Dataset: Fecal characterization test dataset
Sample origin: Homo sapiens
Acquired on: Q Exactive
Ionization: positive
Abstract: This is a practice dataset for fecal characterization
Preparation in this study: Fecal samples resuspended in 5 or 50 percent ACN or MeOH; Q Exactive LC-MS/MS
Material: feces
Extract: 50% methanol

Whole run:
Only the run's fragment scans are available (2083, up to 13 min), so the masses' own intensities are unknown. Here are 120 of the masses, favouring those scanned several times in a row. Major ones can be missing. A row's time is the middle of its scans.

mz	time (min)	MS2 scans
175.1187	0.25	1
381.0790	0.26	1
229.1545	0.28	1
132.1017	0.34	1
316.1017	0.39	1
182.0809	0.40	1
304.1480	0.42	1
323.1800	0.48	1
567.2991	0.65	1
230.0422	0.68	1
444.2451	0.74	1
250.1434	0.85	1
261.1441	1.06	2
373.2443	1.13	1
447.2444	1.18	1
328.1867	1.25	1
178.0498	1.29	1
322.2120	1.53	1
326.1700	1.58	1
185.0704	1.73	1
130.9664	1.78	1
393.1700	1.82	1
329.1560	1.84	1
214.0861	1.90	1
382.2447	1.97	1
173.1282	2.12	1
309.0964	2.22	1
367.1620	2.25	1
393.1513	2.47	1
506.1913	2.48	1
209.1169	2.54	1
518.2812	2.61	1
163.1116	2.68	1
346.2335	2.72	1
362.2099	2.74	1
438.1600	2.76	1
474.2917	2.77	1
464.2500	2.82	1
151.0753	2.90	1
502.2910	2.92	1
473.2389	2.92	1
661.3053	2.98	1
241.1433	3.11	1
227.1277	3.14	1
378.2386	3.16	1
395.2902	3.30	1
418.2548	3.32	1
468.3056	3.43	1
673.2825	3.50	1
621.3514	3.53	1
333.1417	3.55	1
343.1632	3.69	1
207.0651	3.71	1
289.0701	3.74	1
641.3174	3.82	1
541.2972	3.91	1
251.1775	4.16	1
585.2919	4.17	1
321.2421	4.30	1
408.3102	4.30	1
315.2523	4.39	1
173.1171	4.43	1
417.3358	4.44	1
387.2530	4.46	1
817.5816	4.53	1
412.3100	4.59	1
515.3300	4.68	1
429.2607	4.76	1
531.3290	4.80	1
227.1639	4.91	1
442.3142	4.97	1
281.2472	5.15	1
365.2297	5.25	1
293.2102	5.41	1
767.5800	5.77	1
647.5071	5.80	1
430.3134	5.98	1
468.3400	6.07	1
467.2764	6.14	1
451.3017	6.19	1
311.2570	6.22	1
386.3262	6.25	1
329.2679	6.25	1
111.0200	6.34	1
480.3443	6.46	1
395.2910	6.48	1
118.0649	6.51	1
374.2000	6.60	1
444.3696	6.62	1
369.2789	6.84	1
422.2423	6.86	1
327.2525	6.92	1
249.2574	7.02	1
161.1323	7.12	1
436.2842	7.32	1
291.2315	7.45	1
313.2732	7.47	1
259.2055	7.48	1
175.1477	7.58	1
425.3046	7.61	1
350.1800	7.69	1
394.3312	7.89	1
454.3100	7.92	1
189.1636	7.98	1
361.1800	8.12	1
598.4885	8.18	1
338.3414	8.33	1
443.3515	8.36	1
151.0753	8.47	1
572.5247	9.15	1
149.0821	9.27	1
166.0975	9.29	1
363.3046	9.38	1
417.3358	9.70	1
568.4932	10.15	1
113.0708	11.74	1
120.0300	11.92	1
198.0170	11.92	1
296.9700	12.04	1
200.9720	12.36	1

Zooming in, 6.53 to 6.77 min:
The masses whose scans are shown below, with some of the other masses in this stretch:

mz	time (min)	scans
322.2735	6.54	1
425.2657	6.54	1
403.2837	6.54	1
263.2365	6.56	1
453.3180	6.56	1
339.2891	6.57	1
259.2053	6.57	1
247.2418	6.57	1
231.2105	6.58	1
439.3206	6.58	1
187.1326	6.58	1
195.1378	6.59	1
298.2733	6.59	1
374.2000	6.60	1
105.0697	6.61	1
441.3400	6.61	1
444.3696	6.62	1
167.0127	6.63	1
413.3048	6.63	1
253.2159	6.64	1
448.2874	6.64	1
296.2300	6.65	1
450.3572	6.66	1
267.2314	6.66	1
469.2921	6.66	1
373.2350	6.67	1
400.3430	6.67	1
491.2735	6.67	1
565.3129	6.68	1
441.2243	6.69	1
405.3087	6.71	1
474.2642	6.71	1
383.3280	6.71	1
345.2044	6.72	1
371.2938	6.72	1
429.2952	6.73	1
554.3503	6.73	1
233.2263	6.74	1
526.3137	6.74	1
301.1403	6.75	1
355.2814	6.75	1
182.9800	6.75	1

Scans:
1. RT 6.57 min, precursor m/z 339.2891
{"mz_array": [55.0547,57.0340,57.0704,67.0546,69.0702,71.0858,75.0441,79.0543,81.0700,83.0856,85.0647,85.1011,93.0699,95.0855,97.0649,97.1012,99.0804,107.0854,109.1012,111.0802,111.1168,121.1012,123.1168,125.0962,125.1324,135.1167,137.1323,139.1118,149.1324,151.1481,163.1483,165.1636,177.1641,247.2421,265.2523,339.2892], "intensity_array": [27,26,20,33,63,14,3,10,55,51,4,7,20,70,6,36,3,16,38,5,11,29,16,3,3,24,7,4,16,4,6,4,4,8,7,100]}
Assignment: Ion formula C21H39O3+; adduct and structure open. May be an in-source fragment.
Peak assignments: 55.0547: C4H7+; 57.0340: C3H5O+; 57.0704: C4H9+; 67.0546: C5H7+; 69.0702: C5H9+; 71.0858: C5H11+; 75.0441: C3H7O2+; 79.0543: C6H7+; 81.0700: C6H9+; 83.0856: C6H11+; 85.0647: C5H9O+; 85.1011: C6H13+; 93.0699: C7H9+; 95.0855: C7H11+; 97.0649: C6H9O+; 97.1012: C7H13+; 99.0804: C6H11O+; 107.0854: C8H11+; 109.1012: C8H13+; 111.0802: C7H11O+; 111.1168: C8H15+; 121.1012: C9H13+; 123.1168: C9H15+; 125.0962: C8H13O+; 125.1324: C9H17+; 135.1167: C10H15+; 137.1323: C10H17+; 139.1118: C9H15O+; 149.1324: C11H17+ (C10H22O3 lost); 151.1481: C11H19+ (C10H20O3 lost); 163.1483: C12H19+ (C9H20O3 lost); 165.1636: C12H21+ (C9H18O3 lost); 177.1641: C13H21+ (C8H18O3 lost); 247.2421: C18H31+ (C3H8O3 lost); 265.2523: C18H33O+ (C3H6O2 lost); 339.2892: C21H39O3+ (precursor)

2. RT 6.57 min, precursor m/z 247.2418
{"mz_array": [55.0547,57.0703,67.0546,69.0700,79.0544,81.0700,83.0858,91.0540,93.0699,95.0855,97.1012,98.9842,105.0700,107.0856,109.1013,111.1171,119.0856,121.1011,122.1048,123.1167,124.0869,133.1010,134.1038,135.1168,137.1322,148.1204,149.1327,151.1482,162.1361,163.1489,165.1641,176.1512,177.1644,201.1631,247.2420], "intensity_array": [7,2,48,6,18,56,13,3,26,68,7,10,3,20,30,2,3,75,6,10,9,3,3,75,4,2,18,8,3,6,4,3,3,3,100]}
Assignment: Ion formula C18H31+; adduct and structure open.
Peak assignments: 55.0547: C4H7+ (C14H24 lost); 67.0546: C5H7+ (C13H24 lost); 69.0700: C5H9+ (C13H22 lost); 79.0544: C6H7+ (C12H24 lost); 81.0700: C6H9+ (C12H22 lost); 83.0858: C6H11+ (C12H20 lost); 93.0699: C7H9+ (C11H22 lost); 95.0855: C7H11+ (C11H20 lost); 97.1012: C7H13+ (C11H18 lost); 105.0700: C8H9+ (C10H22 lost); 107.0856: C8H11+ (C10H20 lost); 109.1013: C8H13+ (C10H18 lost); 121.1011: C9H13+ (C9H18 lost); 123.1167: C9H15+ (C9H16 lost); 135.1168: C10H15+ (C8H16 lost); 137.1322: C10H17+ (C8H14 lost); 149.1327: C11H17+ (C7H14 lost); 151.1482: C11H19+ (C7H12 lost); 163.1489: C12H19+ (C6H12 lost); 165.1641: C12H21+ (C6H10 lost); 247.2420: C18H31+ (precursor)

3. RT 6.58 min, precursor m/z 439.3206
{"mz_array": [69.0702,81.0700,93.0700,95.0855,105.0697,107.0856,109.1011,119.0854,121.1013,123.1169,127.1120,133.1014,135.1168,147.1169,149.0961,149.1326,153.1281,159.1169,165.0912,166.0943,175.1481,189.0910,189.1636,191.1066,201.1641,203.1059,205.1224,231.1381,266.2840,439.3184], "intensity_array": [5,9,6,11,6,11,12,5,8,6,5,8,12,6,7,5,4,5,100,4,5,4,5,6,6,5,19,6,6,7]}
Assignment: Ion formula C29H43O3+; adduct and structure open.
Peak assignments: 69.0702: C5H9+; 81.0700: C6H9+; 93.0700: C7H9+; 95.0855: C7H11+; 105.0697: C8H9+; 107.0856: C8H11+; 109.1011: C8H13+; 119.0854: C9H11+; 121.1013: C9H13+; 123.1169: C9H15+; 127.1120: C8H15O+; 133.1014: C10H13+; 135.1168: C10H15+; 147.1169: C11H15+; 149.0961: C10H13O+; 149.1326: C11H17+; 153.1281: C10H17O+; 159.1169: C12H15+; 165.0912: C10H13O2+; 175.1481: C13H19+; 189.0910: C12H13O2+; 189.1636: C14H21+; 191.1066: C12H15O2+; 201.1641: C15H21+; 203.1059: C13H15O2+; 205.1224: C13H17O2+; 231.1381: C15H19O2+; 439.3184: C29H43O3+ (precursor)

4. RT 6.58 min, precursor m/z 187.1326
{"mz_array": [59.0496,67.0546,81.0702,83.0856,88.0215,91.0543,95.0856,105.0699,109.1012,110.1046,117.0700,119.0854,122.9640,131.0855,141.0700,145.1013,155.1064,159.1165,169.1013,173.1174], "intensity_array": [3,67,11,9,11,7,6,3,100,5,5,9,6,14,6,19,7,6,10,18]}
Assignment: C10H19O3+; most likely C10H18O3 as [M+H]+. No structure assigned.
Possible structures for C10H18O3 [M+H]+ (probability): Methyl 9-oxononanoate, COC(=O)CCCCCCCC=O: 0.33; not listed: 0.67
Peak assignments: 67.0546: C5H7+ (C5H12O3 lost); 81.0702: C6H9+ (C4H10O3 lost); 83.0856: C6H11+ (C4H8O3 lost); 91.0543: C7H7+; 95.0856: C7H11+ (C3H8O3 lost); 109.1012: C8H13+ (C2H6O3 lost); 117.0700: C9H9+; 119.0854: C9H11+; 155.1064: C9H15O2+ (CH4O lost); 173.1174: C9H17O3+ (CH2 lost)

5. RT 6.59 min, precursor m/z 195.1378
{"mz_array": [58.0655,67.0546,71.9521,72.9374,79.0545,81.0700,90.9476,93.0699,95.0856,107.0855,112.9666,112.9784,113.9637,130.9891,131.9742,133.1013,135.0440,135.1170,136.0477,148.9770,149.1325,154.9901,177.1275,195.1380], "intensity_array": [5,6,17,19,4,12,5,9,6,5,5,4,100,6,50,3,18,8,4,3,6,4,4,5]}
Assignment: C12H19O2+; most likely C12H18O2 as [M+H]+. No structure assigned. Some main peaks are unassigned, so the spectrum may be mixed.

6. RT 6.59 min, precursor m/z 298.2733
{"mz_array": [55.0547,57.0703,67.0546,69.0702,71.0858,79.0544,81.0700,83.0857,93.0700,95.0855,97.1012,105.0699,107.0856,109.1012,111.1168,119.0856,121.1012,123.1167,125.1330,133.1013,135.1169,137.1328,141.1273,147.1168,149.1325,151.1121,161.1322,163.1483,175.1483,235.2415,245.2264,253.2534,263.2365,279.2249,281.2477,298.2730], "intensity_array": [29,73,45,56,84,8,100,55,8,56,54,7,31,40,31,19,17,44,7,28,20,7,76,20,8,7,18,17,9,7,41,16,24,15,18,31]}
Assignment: Ion formula C18H36NO2+; adduct and structure open. Likely class: Fatty Acyls.
Peak assignments: 55.0547: C4H7+; 57.0703: C4H9+; 67.0546: C5H7+; 69.0702: C5H9+; 71.0858: C5H11+; 79.0544: C6H7+; 81.0700: C6H9+; 83.0857: C6H11+; 93.0700: C7H9+; 95.0855: C7H11+; 97.1012: C7H13+; 105.0699: C8H9+; 107.0856: C8H11+; 109.1012: C8H13+ (C10H23NO2 lost); 111.1168: C8H15+ (C10H21NO2 lost); 119.0856: C9H11+; 121.1012: C9H13+; 123.1167: C9H15+ (C9H21NO2 lost); 125.1330: C9H17+ (C9H19NO2 lost); 133.1013: C10H13+; 135.1169: C10H15+; 137.1328: C10H17+ (C8H19NO2 lost); 141.1273: C9H17O+ (C9H19NO lost); 147.1168: C11H15+; 149.1325: C11H17+; 151.1121: C10H15O+; 161.1322: C12H17+; 163.1483: C12H19+; 235.2415: C17H31+ (CH5NO2 lost); 245.2264: C18H29+ (2 H2O + NH3 lost); 253.2534: C17H33O+ (CH3NO lost); 263.2365: C18H31O+ (H2O + NH3 lost); 281.2477: C18H33O2+ (NH3 lost); 298.2730: C18H36NO2+ (precursor)

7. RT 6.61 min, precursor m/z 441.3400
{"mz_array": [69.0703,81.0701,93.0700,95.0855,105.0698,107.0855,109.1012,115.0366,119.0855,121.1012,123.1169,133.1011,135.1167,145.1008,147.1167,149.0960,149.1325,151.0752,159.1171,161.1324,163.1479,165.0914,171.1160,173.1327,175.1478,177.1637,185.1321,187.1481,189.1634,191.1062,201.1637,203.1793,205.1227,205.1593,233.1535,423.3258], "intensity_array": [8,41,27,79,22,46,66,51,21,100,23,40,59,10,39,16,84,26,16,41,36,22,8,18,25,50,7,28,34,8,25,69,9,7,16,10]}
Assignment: By mass alone: 173.1327 C13H17+, 165.0914 C10H13O2+, 163.1479 C12H19+, 161.1324 C12H17+, 159.1171 C12H15+, 149.1325 C11H17+, 149.0960 C10H13O+, 147.1167 C11H15+, 145.1008 C11H13+, 135.1167 C10H15+, 133.1011 C10H13+, 123.1169 C9H15+, 121.1012 C9H13+, 119.0855 C9H11+, 109.1012 C8H13+, 107.0855 C8H11+, 105.0698 C8H9+, 95.0855 C7H11+, 93.0700 C7H9+, 81.0701 C6H9+, 69.0703 C5H9+. Ranked ion formulas (unconfirmed): C26H49O3S+, score 0.29.

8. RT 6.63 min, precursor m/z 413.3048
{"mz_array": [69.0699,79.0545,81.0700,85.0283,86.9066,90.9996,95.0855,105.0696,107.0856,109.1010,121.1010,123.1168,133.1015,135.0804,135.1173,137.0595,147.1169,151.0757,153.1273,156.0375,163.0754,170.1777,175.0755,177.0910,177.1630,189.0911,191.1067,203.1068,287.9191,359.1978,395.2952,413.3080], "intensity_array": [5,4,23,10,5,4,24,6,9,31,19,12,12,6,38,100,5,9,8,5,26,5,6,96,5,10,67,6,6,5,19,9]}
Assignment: Ion formula C27H41O3+; adduct and structure open.
Possible structures for C27H40O3 [M+H]+ (probability): CC(=CCCC1(C)CCc2cc(O)cc(C)c2O1)CCC=C(C)CCC(=O)C(C)C: 0.18; CC(=CCCC1(C)CCc2cc(O)cc(C)c2O1)CCCC(C)C(=O)C=CC(C)C: 0.09; CC(C)=CC(O)CC(C)=CCCC(C)=CCCC1(C)CCc2cc(O)cc(C)c2O1: 0.06; CC(=CCCC1(C)CCc2cc(O)cc(C)c2O1)CCC=C(C)CCC1OC1(C)C: 0.05; CC(=CCCC(C)=CCCC(C)=CCCC1(C)CCc2cc(O)cc(C)c2O1)CO: 0.03; not listed: 0.59
Peak assignments: 69.0699: C5H9+; 79.0545: C6H7+; 81.0700: C6H9+; 85.0283: C4H5O2+; 95.0855: C7H11+; 105.0696: C8H9+; 107.0856: C8H11+; 109.1010: C8H13+; 121.1010: C9H13+; 123.1168: C9H15+; 133.1015: C10H13+; 135.0804: C9H11O+; 135.1173: C10H15+; 137.0595: C8H9O2+; 147.1169: C11H15+; 151.0757: C9H11O2+; 153.1273: C10H17O+; 163.0754: C10H11O2+; 175.0755: C11H11O2+; 177.0910: C11H13O2+; 177.1630: C13H21+; 189.0911: C12H13O2+; 191.1067: C12H15O2+; 203.1068: C13H15O2+; 395.2952: C27H39O2+ (H2O lost); 413.3080: C27H41O3+ (precursor)

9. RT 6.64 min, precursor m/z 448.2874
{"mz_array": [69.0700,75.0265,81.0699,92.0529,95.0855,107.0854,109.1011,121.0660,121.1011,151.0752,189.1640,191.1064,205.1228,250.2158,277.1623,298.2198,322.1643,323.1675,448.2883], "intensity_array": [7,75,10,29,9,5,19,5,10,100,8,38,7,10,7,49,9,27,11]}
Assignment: Ion formula C26H42NO3S+; adduct and structure open.
Peak assignments: 69.0700: C5H9+; 75.0265: C3H7S+; 81.0699: C6H9+; 92.0529: C3H10NS+; 95.0855: C7H11+; 107.0854: C8H11+; 109.1011: C8H13+; 121.1011: C9H13+; 151.0752: C9H11O2+; 189.1640: C14H21+; 191.1064: C12H15O2+; 205.1228: C13H17O2+; 250.2158: C16H28NO+ (C10H14O2S lost); 277.1623: C17H25OS+ (C9H17NO2 lost); 298.2198: C17H32NOS+ (C9H10O2 lost); 323.1675: C18H27O3S+ (C8H15N lost); 448.2883: C26H42NO3S+ (precursor)

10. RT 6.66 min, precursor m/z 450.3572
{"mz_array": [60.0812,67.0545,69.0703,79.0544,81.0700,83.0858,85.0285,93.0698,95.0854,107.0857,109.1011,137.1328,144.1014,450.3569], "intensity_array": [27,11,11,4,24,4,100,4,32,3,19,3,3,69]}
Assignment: Ion formula C27H48NO4+; adduct and structure open.
Peak assignments: 60.0812: C3H10N+; 67.0545: C5H7+; 69.0703: C5H9+; 81.0700: C6H9+; 85.0285: C4H5O2+; 93.0698: C7H9+; 95.0854: C7H11+; 109.1011: C8H13+; 450.3569: C27H48NO4+ (precursor)

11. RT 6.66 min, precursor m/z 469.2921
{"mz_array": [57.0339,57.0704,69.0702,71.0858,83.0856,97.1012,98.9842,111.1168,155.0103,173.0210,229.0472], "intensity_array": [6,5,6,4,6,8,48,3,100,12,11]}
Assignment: Lipid LPG O-16:1 (C22H45O8P, [M+H]+); chains and positions are not fixed.
Peak assignments: 57.0339: C3H5O+; 57.0704: C4H9+; 69.0702: C5H9+; 83.0856: C6H11+; 97.1012: C7H13+; 98.9842: H4O4P+; 155.0103: C3H8O5P+; 173.0210: C3H10O6P+; 229.0472: C6H14O7P+

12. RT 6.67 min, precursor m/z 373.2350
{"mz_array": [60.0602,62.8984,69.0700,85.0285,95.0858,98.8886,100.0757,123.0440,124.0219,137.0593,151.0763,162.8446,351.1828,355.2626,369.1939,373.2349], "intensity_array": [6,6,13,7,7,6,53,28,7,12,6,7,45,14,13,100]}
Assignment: Ion formula probably C21H34NaO4+. This scan alone may not settle the call.

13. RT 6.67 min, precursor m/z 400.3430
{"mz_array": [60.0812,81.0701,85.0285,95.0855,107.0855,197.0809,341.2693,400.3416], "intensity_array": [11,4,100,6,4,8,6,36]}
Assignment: Lipid: CAR 16:0 (C23H45NO4, [M+H]+).
Peak assignments: 60.0812: C3H10N+; 81.0701: C6H9+; 85.0285: C4H5O2+; 95.0855: C7H11+; 341.2693: C20H37O4+ (C3H9N lost); 400.3416: C23H46NO4+ (precursor)

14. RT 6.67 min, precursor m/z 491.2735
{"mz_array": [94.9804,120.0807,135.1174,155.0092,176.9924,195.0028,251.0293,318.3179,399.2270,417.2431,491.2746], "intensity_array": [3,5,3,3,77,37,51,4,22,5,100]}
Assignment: Elutes with scan 11, and the two masses fit one molecule, C22H45O8P, as [M+H]+ there and [M+Na]+ here. Likely the lipid LPG O-16:1 (C22H45O8P, [M+Na]+).
Peak assignments: 135.1174: C10H15+; 176.9924: C3H7NaO5P+; 195.0028: C3H9NaO6P+; 251.0293: C6H13NaO7P+; 399.2270: C19H37NaO5P+ (C3H8O3 lost); 491.2746: C22H45NaO8P+ (precursor)

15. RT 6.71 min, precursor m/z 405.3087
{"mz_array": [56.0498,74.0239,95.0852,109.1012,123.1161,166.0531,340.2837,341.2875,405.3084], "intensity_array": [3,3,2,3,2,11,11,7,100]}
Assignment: By mass alone: 123.1161 C9H15+, 109.1012 C8H13+, 95.0852 C7H11+, 74.0239 C2H4NO2+, 56.0498 C3H6N+.

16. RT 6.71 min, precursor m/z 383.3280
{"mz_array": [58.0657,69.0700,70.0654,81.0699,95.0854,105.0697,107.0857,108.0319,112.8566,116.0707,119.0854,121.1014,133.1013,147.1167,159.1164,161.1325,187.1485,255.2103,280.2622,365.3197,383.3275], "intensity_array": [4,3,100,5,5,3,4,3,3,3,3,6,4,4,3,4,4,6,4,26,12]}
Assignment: [M+H]+ of C22H42N2O3. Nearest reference: FA 17:1 amide of ornithine; the fit is partial.
Peak assignments: 69.0700: C5H9+; 70.0654: C4H8N+; 81.0699: C6H9+; 95.0854: C7H11+; 116.0707: C5H10NO2+; 121.1014: C9H13+; 133.1013: C10H13+; 383.3275: C22H43N2O3+ (precursor)

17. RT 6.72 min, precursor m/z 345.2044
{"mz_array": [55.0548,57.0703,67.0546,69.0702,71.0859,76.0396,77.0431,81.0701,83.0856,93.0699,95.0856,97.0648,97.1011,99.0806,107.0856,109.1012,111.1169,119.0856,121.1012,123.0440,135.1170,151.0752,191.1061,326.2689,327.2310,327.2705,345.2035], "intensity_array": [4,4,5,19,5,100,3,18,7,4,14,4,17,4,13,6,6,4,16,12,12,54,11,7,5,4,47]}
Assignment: Ion formula probably C19H30NaO4+. This ion alone may not settle the call.
Peak assignments: 55.0548: C4H7+; 67.0546: C5H7+; 69.0702: C5H9+; 71.0859: C5H11+; 81.0701: C6H9+; 83.0856: C6H11+; 95.0856: C7H11+; 97.1011: C7H13+; 107.0856: C8H11+; 109.1012: C8H13+; 111.1169: C8H15+; 121.1012: C9H13+; 123.0440: C7H7O2+; 135.1170: C10H15+; 151.0752: C9H11O2+ (C10H19NaO2 lost); 191.1061: C12H15O2+ (C7H15NaO2 lost); 345.2035: C19H30NaO4+ (precursor)

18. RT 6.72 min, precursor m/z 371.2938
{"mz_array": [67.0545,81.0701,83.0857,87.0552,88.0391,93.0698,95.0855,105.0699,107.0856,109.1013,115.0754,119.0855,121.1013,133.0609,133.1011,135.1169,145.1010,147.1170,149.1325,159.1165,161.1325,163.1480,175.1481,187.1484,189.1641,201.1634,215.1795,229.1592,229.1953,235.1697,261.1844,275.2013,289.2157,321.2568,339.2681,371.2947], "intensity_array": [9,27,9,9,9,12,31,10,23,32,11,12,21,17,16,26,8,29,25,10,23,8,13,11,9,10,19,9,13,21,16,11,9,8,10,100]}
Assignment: Ion formula C25H39O2+; adduct and structure open.
Peak assignments: 67.0545: C5H7+; 81.0701: C6H9+; 83.0857: C6H11+; 93.0698: C7H9+; 95.0855: C7H11+; 105.0699: C8H9+; 107.0856: C8H11+; 109.1013: C8H13+; 115.0754: C6H11O2+; 119.0855: C9H11+; 121.1013: C9H13+; 133.1011: C10H13+; 135.1169: C10H15+; 145.1010: C11H13+; 147.1170: C11H15+; 149.1325: C11H17+; 159.1165: C12H15+; 161.1325: C12H17+; 163.1480: C12H19+; 175.1481: C13H19+ (C12H20O2 lost); 187.1484: C14H19+ (C11H20O2 lost); 189.1641: C14H21+ (C11H18O2 lost); 201.1634: C15H21+ (C10H18O2 lost); 215.1795: C16H23+ (C9H16O2 lost); 229.1592: C16H21O+ (C9H18O lost); 229.1953: C17H25+ (C8H14O2 lost); 235.1697: C15H23O2+ (C10H16 lost); 261.1844: C17H25O2+ (C8H14 lost); 275.2013: C18H27O2+ (C7H12 lost); 289.2157: C19H29O2+ (C6H10 lost); 321.2568: C24H33+; 339.2681: C24H35O+ (CH4O lost); 371.2947: C25H39O2+ (precursor)

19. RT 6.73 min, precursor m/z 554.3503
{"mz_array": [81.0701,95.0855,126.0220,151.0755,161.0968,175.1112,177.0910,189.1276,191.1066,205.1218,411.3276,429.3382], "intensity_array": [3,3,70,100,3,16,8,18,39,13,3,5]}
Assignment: C30H52NO6S+; most likely C30H51NO6S as [M+H]+. No structure assigned.
Possible structures for C30H51NO6S [M+H]+ (probability): Cc1c(O)cc2c(c1C)OC(C)(CCCC(C)CCCC(C)CCCC(C)C(=O)NCCS(=O)(=O)O)CC2 (in silico): 0.20; not listed: 0.80
Peak assignments: 126.0220: C2H8NO3S+; 151.0755: C9H11O2+; 175.1112: C12H15O+; 177.0910: C11H13O2+; 189.1276: C13H17O+; 191.1066: C12H15O2+; 205.1218: C13H17O2+; 429.3382: C25H49O3S+ (C5H3NO3 lost)

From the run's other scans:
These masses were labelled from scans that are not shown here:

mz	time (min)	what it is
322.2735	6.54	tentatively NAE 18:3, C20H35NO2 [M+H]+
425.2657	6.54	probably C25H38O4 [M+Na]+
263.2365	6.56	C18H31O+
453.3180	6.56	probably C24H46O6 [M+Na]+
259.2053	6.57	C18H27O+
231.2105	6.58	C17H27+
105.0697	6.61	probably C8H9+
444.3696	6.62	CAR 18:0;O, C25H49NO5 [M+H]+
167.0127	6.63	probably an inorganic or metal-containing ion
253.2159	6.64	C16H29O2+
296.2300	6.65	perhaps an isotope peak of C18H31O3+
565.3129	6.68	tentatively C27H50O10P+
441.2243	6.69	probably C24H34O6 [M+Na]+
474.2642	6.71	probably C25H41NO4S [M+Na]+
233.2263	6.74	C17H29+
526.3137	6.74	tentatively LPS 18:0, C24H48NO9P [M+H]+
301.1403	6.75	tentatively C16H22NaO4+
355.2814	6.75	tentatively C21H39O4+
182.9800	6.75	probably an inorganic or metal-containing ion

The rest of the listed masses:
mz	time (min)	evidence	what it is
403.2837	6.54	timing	probably [M+H]+ of the molecule that gives 425.2657 (C25H38O4)
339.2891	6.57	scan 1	C21H39O3+
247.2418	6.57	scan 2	C18H31+
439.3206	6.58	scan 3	C29H43O3+
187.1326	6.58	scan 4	probably C10H18O3 [M+H]+
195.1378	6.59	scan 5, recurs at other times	probably C12H18O2 [M+H]+ (the spectrum may be mixed) (perhaps background, or a peak's tail)
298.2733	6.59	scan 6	C18H36NO2+
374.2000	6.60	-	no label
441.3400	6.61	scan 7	no label
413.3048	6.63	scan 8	C27H41O3+
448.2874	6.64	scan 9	C26H42NO3S+
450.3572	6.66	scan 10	C27H48NO4+
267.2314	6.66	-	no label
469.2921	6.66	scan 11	LPG O-16:1, C22H45O8P [M+H]+
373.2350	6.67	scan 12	tentatively C21H34NaO4+
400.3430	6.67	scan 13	CAR 16:0, C23H45NO4 [M+H]+
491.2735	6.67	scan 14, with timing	probably [M+Na]+ of the molecule that gives 469.2921 (LPG O-16:1)
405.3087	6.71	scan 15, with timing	probably [M+Na]+ of the molecule that gives 383.3280 (tentatively FA 17:1 amide of ornithine or an isomer)
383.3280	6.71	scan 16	tentatively FA 17:1 amide of ornithine or an isomer, C22H42N2O3 [M+H]+
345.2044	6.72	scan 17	tentatively C19H30NaO4+
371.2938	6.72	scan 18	C25H39O2+
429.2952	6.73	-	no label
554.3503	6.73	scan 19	probably C30H51NO6S [M+H]+

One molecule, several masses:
- At 6.54 min, 2 masses probably come from one molecule, C25H38O4: 425.2657 [M+Na]+ and 403.2837 [M+H]+.
- At 6.66 min, 2 masses probably come from one molecule, LPG O-16:1 (C22H45O8P): 469.2921 [M+H]+ and 491.2735 [M+Na]+.
- At 6.71 min, 2 masses probably come from one molecule, tentatively FA 17:1 amide of ornithine or an isomer (C22H42N2O3): 383.3280 [M+H]+ and 405.3087 [M+Na]+.